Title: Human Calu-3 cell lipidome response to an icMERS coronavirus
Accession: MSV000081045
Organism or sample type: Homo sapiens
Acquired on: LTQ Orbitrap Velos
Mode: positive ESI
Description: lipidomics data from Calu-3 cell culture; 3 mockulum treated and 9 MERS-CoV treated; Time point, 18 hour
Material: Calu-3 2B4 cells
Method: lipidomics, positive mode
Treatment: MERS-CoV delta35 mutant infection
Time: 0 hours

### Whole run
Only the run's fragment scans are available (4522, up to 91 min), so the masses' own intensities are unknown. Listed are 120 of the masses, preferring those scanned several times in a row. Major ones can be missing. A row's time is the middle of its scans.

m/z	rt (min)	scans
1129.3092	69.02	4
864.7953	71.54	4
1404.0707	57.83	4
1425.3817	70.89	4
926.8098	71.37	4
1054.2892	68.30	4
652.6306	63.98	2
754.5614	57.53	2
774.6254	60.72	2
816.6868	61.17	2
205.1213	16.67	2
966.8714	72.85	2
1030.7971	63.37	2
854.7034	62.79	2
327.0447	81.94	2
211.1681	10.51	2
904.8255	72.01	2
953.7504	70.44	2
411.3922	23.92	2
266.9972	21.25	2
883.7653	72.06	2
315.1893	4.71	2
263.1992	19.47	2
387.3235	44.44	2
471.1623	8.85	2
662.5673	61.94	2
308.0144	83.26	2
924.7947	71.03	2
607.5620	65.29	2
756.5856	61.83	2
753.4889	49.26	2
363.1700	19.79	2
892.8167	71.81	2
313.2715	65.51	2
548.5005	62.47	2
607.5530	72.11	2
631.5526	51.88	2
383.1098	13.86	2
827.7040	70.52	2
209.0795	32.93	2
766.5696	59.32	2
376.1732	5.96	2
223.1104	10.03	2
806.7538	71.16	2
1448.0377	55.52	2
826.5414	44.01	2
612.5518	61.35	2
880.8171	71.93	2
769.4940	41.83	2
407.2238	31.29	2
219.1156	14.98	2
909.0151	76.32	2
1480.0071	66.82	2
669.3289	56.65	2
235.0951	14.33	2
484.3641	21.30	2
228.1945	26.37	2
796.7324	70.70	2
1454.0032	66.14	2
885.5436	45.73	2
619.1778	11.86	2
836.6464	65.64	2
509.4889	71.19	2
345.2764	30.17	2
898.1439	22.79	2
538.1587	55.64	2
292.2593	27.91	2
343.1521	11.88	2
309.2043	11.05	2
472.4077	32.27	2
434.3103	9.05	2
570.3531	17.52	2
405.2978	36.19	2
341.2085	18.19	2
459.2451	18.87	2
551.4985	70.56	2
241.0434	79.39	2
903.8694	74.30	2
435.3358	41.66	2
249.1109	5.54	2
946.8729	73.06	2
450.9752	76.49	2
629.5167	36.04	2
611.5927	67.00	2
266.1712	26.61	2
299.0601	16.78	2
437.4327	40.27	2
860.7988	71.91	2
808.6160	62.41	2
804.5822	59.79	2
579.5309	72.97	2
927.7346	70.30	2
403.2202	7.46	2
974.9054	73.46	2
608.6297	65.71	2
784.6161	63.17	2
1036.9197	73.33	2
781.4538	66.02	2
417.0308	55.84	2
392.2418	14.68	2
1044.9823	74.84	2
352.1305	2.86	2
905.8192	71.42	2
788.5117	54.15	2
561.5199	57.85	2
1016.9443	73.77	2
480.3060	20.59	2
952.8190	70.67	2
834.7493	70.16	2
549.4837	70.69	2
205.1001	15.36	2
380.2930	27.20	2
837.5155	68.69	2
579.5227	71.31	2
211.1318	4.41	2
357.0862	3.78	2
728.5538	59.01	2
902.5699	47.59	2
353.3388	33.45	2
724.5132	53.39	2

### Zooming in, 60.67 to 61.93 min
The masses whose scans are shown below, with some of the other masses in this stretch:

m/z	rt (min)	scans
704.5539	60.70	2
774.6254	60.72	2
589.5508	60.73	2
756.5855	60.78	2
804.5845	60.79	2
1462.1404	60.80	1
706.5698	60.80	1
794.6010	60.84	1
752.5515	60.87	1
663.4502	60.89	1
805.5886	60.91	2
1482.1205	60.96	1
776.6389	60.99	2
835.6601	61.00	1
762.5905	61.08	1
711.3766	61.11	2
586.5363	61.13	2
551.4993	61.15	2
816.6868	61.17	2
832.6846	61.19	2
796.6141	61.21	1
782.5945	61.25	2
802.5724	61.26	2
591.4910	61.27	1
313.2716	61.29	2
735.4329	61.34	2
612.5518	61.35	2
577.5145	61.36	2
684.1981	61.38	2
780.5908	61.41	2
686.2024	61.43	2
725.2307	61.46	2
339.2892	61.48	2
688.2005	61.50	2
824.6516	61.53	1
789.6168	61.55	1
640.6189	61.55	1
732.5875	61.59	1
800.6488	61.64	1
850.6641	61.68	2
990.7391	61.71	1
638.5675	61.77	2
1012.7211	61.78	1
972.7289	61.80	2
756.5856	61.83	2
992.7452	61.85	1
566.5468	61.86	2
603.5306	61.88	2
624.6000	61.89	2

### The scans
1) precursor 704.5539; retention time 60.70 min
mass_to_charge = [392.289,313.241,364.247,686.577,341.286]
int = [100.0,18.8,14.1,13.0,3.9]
Probably PE O-34:1, C39H78NO7P, as [M+H]+. A better scan would help confirm this.
Assigned peaks:
- m/z 364.247 C21H34NO4+
- m/z 392.289 C20H43NO4P+

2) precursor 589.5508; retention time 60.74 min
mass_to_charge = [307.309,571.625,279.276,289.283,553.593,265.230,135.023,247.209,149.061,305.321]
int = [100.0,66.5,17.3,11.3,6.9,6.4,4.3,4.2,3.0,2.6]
The ion is C39H73O3+. A better scan would help confirm this. Much of the strong signal is not assigned to this ion.

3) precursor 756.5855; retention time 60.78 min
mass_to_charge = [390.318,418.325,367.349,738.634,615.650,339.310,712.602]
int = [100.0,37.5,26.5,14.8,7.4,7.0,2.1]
Tentative composition C43H83NO7P+. A better scan would help confirm this.

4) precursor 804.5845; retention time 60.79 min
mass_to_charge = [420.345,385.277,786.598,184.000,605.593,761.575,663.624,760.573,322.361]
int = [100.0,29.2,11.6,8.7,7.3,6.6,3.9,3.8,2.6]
The ion is C47H83NO7P+. Class: Glycerophospholipids. A better scan would help confirm this.
Assigned peaks:
- m/z 184.000 C3H7NO6P+
- m/z 420.345 C26H46NO3+

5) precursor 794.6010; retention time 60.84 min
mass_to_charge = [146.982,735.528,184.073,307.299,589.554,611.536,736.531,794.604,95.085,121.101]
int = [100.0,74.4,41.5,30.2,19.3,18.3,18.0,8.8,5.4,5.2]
A weak lead: PC O-36:2, C44H86NO7P, [M+Na]+.
Assigned peaks:
- m/z 95.085 C7H11+
- m/z 121.101 C9H13+
- m/z 146.982 C2H5NaO4P+
- m/z 307.299 C21H39O+
- m/z 735.528 C41H77NaO7P+
- m/z 794.604 C44H86NNaO7P+ (precursor)

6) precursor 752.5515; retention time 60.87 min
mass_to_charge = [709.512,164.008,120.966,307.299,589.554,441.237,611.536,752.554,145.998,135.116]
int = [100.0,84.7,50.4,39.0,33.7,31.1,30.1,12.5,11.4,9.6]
Probably PE O-36:2, C41H80NO7P, as [M+Na]+. Another ion of the same compound would help confirm this.
Assigned peaks:
- m/z 135.116 C10H15+
- m/z 145.998 C2H6NNaO3P+
- m/z 164.008 C2H8NNaO4P+
- m/z 307.299 C21H39O+
- m/z 441.237 C21H39NaO6P+
- m/z 611.536 C39H72NaO3+
- m/z 709.512 C39H75NaO7P+
- m/z 752.554 C41H80NNaO7P+ (precursor)

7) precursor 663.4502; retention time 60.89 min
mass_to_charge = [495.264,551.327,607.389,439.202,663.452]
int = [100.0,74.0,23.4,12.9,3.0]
Likely Tris(2,4-di-tert-butylphenyl)phosphate, CC(C)(C)c1ccc(OP(=O)(Oc2ccc(C(C)(C)C)cc2C(C)(C)C)Oc2ccc(C(C)(C)C)cc2C(C)(C)C)c(C(C)(C)C)c1 or a close isomer (C42H63O4P, [M+H]+). Class: Organic phosphoric acids and derivatives.
Candidates for C42H63O4P [M+H]+, with the chance of each:
- 40% Tris(2,4-di-tert-butylphenyl)phosphate, CC(C)(C)c1ccc(OP(=O)(Oc2ccc(C(C)(C)C)cc2C(C)(C)C)Oc2ccc(C(C)(C)C)cc2C(C)(C)C)c(C(C)(C)C)c1
- 4% tris(3,5-ditert-butylphenyl) phosphate, CC(C)(C)c1cc(OP(=O)(Oc2cc(C(C)(C)C)cc(C(C)(C)C)c2)Oc2cc(C(C)(C)C)cc(C(C)(C)C)c2)cc(C(C)(C)C)c1
- 56% other
Assigned peaks:
- m/z 439.202 C26H32O4P+
- m/z 495.264 C30H40O4P+
- m/z 551.327 C34H48O4P+
- m/z 607.389 C38H56O4P+
- m/z 663.452 C42H64O4P+ (precursor)

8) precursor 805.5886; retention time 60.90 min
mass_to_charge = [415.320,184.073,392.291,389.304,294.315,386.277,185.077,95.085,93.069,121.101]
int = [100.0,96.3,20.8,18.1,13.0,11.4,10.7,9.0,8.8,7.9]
Tentative composition C47H83NO7P+. The selected precursor is its M+1 isotope peak.

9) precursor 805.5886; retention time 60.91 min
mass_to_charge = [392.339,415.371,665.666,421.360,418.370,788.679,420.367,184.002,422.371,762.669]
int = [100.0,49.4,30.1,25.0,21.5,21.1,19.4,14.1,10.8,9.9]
Tentative composition C47H83NO7P+. The selected precursor is its M+1 isotope peak.

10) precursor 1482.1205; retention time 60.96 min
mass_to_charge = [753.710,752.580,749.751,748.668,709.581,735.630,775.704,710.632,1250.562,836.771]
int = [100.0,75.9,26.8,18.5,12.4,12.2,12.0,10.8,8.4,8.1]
Tentative composition C82H160N2NaO14P2+. Another ion of the same compound would help confirm this. Much of the strong signal is not assigned to this ion.

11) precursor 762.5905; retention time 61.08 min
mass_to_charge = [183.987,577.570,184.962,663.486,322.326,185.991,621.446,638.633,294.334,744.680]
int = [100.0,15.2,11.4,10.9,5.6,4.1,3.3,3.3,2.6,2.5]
Tentative composition C42H83NO8P+. The selected precursor is its M+2 isotope peak.

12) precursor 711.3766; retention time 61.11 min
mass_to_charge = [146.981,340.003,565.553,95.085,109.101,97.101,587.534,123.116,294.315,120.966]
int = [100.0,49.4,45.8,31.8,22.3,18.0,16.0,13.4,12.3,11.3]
Small ions: 123.116 C9H15+, 109.101 C8H13+, 97.101 C7H13+, 95.085 C7H11+.

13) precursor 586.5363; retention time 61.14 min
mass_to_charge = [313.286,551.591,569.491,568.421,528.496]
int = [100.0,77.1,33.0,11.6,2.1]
The ion is C35H72NO5+. A better scan would help confirm this. Much of the strong signal is not assigned to this ion.

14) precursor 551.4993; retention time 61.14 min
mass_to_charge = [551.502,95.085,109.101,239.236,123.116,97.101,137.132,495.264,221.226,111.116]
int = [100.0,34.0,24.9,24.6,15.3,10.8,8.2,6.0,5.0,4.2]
The ion is C35H67O4+. Class: Glycerolipids.
Assigned peaks:
- m/z 95.085 C7H11+
- m/z 97.101 C7H13+
- m/z 109.101 C8H13+
- m/z 111.116 C8H15+
- m/z 123.116 C9H15+
- m/z 137.132 C10H17+
- m/z 221.226 C16H29+
- m/z 239.236 C16H31O+
- m/z 551.502 C35H67O4+ (precursor)

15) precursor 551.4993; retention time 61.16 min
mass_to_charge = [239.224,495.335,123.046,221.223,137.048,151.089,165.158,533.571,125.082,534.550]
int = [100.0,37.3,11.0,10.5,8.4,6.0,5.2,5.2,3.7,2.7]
Tentative composition C35H67O4+. A better scan would help confirm this.

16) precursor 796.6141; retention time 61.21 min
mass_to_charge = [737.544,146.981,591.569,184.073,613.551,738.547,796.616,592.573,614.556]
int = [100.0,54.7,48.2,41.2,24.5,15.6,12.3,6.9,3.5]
Tentative composition C44H88NNaO7P+. Class: Glycerophospholipids.
Assigned peaks:
- m/z 146.981 C2H5NaO4P+
- m/z 737.544 C41H79NaO7P+
- m/z 796.616 C44H88NNaO7P+ (precursor)

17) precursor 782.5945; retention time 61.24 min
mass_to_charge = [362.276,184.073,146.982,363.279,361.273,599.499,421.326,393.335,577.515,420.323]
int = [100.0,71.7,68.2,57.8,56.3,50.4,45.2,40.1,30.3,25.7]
Unknown.

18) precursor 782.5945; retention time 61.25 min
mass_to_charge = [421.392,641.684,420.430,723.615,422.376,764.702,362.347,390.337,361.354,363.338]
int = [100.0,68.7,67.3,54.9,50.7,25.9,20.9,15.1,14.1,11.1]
Tentative composition C45H83NO7P+. The selected precursor is its M+2 isotope peak.

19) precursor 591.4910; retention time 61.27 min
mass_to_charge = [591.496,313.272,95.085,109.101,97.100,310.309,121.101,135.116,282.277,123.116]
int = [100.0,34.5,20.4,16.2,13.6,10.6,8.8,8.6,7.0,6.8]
Tentative composition C35H68NaO5+.
Assigned peaks:
- m/z 95.085 C7H11+
- m/z 97.100 C7H13+
- m/z 109.101 C8H13+
- m/z 121.101 C9H13+
- m/z 123.116 C9H15+
- m/z 135.116 C10H15+
- m/z 313.272 C19H37O3+
- m/z 591.496 C35H68NaO5+ (precursor)

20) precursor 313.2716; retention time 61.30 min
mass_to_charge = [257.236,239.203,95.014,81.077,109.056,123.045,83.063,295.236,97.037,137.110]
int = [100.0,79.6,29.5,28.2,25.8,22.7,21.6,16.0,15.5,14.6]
The ion is C19H37O3+. A better scan would help confirm this. Much of the strong signal is not assigned to this ion.

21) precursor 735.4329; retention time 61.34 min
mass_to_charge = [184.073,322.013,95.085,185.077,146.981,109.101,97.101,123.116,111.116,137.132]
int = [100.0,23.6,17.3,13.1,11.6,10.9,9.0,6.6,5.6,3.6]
Small ions: 123.116 C9H15+, 111.116 C8H15+, 109.101 C8H13+, 97.101 C7H13+, 95.085 C7H11+.

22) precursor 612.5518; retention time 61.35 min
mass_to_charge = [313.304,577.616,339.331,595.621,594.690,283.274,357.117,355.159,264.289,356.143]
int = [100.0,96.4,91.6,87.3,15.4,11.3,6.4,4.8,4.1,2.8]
Tentative composition C37H74NO5+. A better scan would help confirm this. Much of the strong signal is not assigned to this ion.

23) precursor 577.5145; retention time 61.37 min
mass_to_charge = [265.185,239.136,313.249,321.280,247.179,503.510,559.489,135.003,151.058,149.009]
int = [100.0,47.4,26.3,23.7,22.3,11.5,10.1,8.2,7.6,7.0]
The ion is C37H69O4+. A better scan would help confirm this.

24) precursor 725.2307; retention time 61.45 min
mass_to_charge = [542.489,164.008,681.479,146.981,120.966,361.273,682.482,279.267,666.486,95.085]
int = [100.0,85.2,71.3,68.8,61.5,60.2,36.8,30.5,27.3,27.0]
Small ions: 95.085 C7H11+.

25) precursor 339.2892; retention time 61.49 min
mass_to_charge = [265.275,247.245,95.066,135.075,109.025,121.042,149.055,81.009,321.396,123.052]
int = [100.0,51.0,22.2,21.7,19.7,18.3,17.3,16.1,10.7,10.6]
Tentative composition C21H39O3+. A better scan would help confirm this. Much of the strong signal is not assigned to this ion.

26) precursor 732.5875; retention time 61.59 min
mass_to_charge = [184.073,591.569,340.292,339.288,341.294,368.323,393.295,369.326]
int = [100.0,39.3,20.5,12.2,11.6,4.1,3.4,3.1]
Tentative composition C41H83NO7P+. Class: Glycerophospholipids.
Assigned peaks:
- m/z 184.073 C5H15NO4P+
- m/z 339.288 C21H39O3+
- m/z 591.569 C39H75O3+

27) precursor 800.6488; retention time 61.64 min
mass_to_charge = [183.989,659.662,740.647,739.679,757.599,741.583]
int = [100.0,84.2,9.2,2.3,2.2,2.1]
Tentative composition C46H91NO7P+. A better scan would help confirm this.

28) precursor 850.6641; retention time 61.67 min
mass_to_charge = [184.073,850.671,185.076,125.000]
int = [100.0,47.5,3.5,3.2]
Ion C50H93NO7P+, likely [M+H]+ of C50H92NO7P; structure open.
Assigned peaks:
- m/z 184.073 C5H15NO4P+
- m/z 850.671 C50H93NO7P+ (precursor)

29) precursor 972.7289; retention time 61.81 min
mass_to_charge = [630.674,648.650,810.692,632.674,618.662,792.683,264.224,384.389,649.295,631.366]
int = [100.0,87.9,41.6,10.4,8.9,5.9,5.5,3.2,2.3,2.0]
The ion is C54H102NO13+. A better scan would help confirm this.

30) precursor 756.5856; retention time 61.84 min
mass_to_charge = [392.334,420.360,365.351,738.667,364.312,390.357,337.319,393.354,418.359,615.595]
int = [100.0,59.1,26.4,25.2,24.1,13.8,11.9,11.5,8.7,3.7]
Tentative composition C43H83NO7P+. A better scan would help confirm this.

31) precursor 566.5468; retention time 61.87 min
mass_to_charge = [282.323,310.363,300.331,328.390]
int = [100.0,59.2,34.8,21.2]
Tentative composition C36H72NO3+. Much of the strong signal is not assigned to this ion.

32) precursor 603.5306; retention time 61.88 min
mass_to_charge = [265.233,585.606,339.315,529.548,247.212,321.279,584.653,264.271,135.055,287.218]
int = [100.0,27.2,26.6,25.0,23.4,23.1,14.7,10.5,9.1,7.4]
Tentative composition C39H71O4+. Much of the strong signal is not assigned to this ion.

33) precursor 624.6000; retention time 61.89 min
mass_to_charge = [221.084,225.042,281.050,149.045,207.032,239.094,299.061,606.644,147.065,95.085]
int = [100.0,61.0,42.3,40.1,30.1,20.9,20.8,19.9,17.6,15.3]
Small ions: 95.085 C7H11+.

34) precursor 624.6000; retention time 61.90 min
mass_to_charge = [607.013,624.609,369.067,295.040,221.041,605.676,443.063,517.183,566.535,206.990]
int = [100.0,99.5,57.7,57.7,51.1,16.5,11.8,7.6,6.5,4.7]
Likely siloxane background ion. A better scan would help confirm this.

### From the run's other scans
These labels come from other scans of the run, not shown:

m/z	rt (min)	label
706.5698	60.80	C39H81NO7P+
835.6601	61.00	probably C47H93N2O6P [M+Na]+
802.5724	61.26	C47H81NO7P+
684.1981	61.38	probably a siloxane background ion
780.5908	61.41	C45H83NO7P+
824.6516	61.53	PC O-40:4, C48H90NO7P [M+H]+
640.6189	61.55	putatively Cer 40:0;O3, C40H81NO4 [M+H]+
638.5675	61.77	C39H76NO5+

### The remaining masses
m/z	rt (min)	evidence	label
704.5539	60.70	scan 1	likely PE O-34:1, C39H78NO7P [M+H]+
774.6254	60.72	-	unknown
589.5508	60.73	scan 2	probably C39H73O3+ (the spectrum may be mixed)
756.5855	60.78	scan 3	tentatively C43H83NO7P+
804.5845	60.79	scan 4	probably C47H83NO7P+
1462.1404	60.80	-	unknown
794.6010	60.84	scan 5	tentatively PC O-36:2, C44H86NO7P [M+Na]+
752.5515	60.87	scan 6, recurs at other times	likely PE O-36:2, C41H80NO7P [M+Na]+ (perhaps background, or a peak's tail)
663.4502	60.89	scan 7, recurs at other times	likely Tris(2,4-di-tert-butylphenyl)phosphate or an isomer, C42H63O4P [M+H]+, usually a lab contaminant (perhaps background, or a peak's tail)
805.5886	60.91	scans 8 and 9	perhaps an isotope peak of C47H83NO7P+
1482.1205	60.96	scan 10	tentatively C82H160N2NaO14P2+ (the spectrum may be mixed)
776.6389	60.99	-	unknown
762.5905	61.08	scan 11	perhaps an isotope peak of C42H83NO8P+
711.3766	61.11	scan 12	unknown
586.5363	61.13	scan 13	probably C35H72NO5+ (the spectrum may be mixed)
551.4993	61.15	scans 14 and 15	C35H67O4+
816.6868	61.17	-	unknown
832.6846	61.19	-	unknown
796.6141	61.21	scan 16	tentatively C44H88NNaO7P+
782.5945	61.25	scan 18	perhaps an isotope peak of C45H83NO7P+
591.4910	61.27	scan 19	tentatively C35H68NaO5+
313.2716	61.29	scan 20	probably C19H37O3+ (the spectrum may be mixed)
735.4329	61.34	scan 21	unknown
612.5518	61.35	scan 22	tentatively C37H74NO5+ (the spectrum may be mixed)
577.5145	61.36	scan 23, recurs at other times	probably C37H69O4+ (perhaps background, or a peak's tail)
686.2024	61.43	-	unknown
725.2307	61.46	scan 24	unknown
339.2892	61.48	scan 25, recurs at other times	tentatively C21H39O3+ (the spectrum may be mixed) (perhaps background, or a peak's tail)
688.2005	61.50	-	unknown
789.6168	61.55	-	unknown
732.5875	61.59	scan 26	tentatively C41H83NO7P+
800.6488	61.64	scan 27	tentatively C46H91NO7P+
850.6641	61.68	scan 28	probably C50H92NO7P [M+H]+
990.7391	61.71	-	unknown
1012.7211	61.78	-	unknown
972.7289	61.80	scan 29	probably C54H102NO13+
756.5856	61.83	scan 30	tentatively C43H83NO7P+
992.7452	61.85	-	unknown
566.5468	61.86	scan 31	tentatively C36H72NO3+ (the spectrum may be mixed)
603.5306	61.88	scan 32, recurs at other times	tentatively C39H71O4+ (the spectrum may be mixed) (perhaps background, or a peak's tail)
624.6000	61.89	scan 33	unknown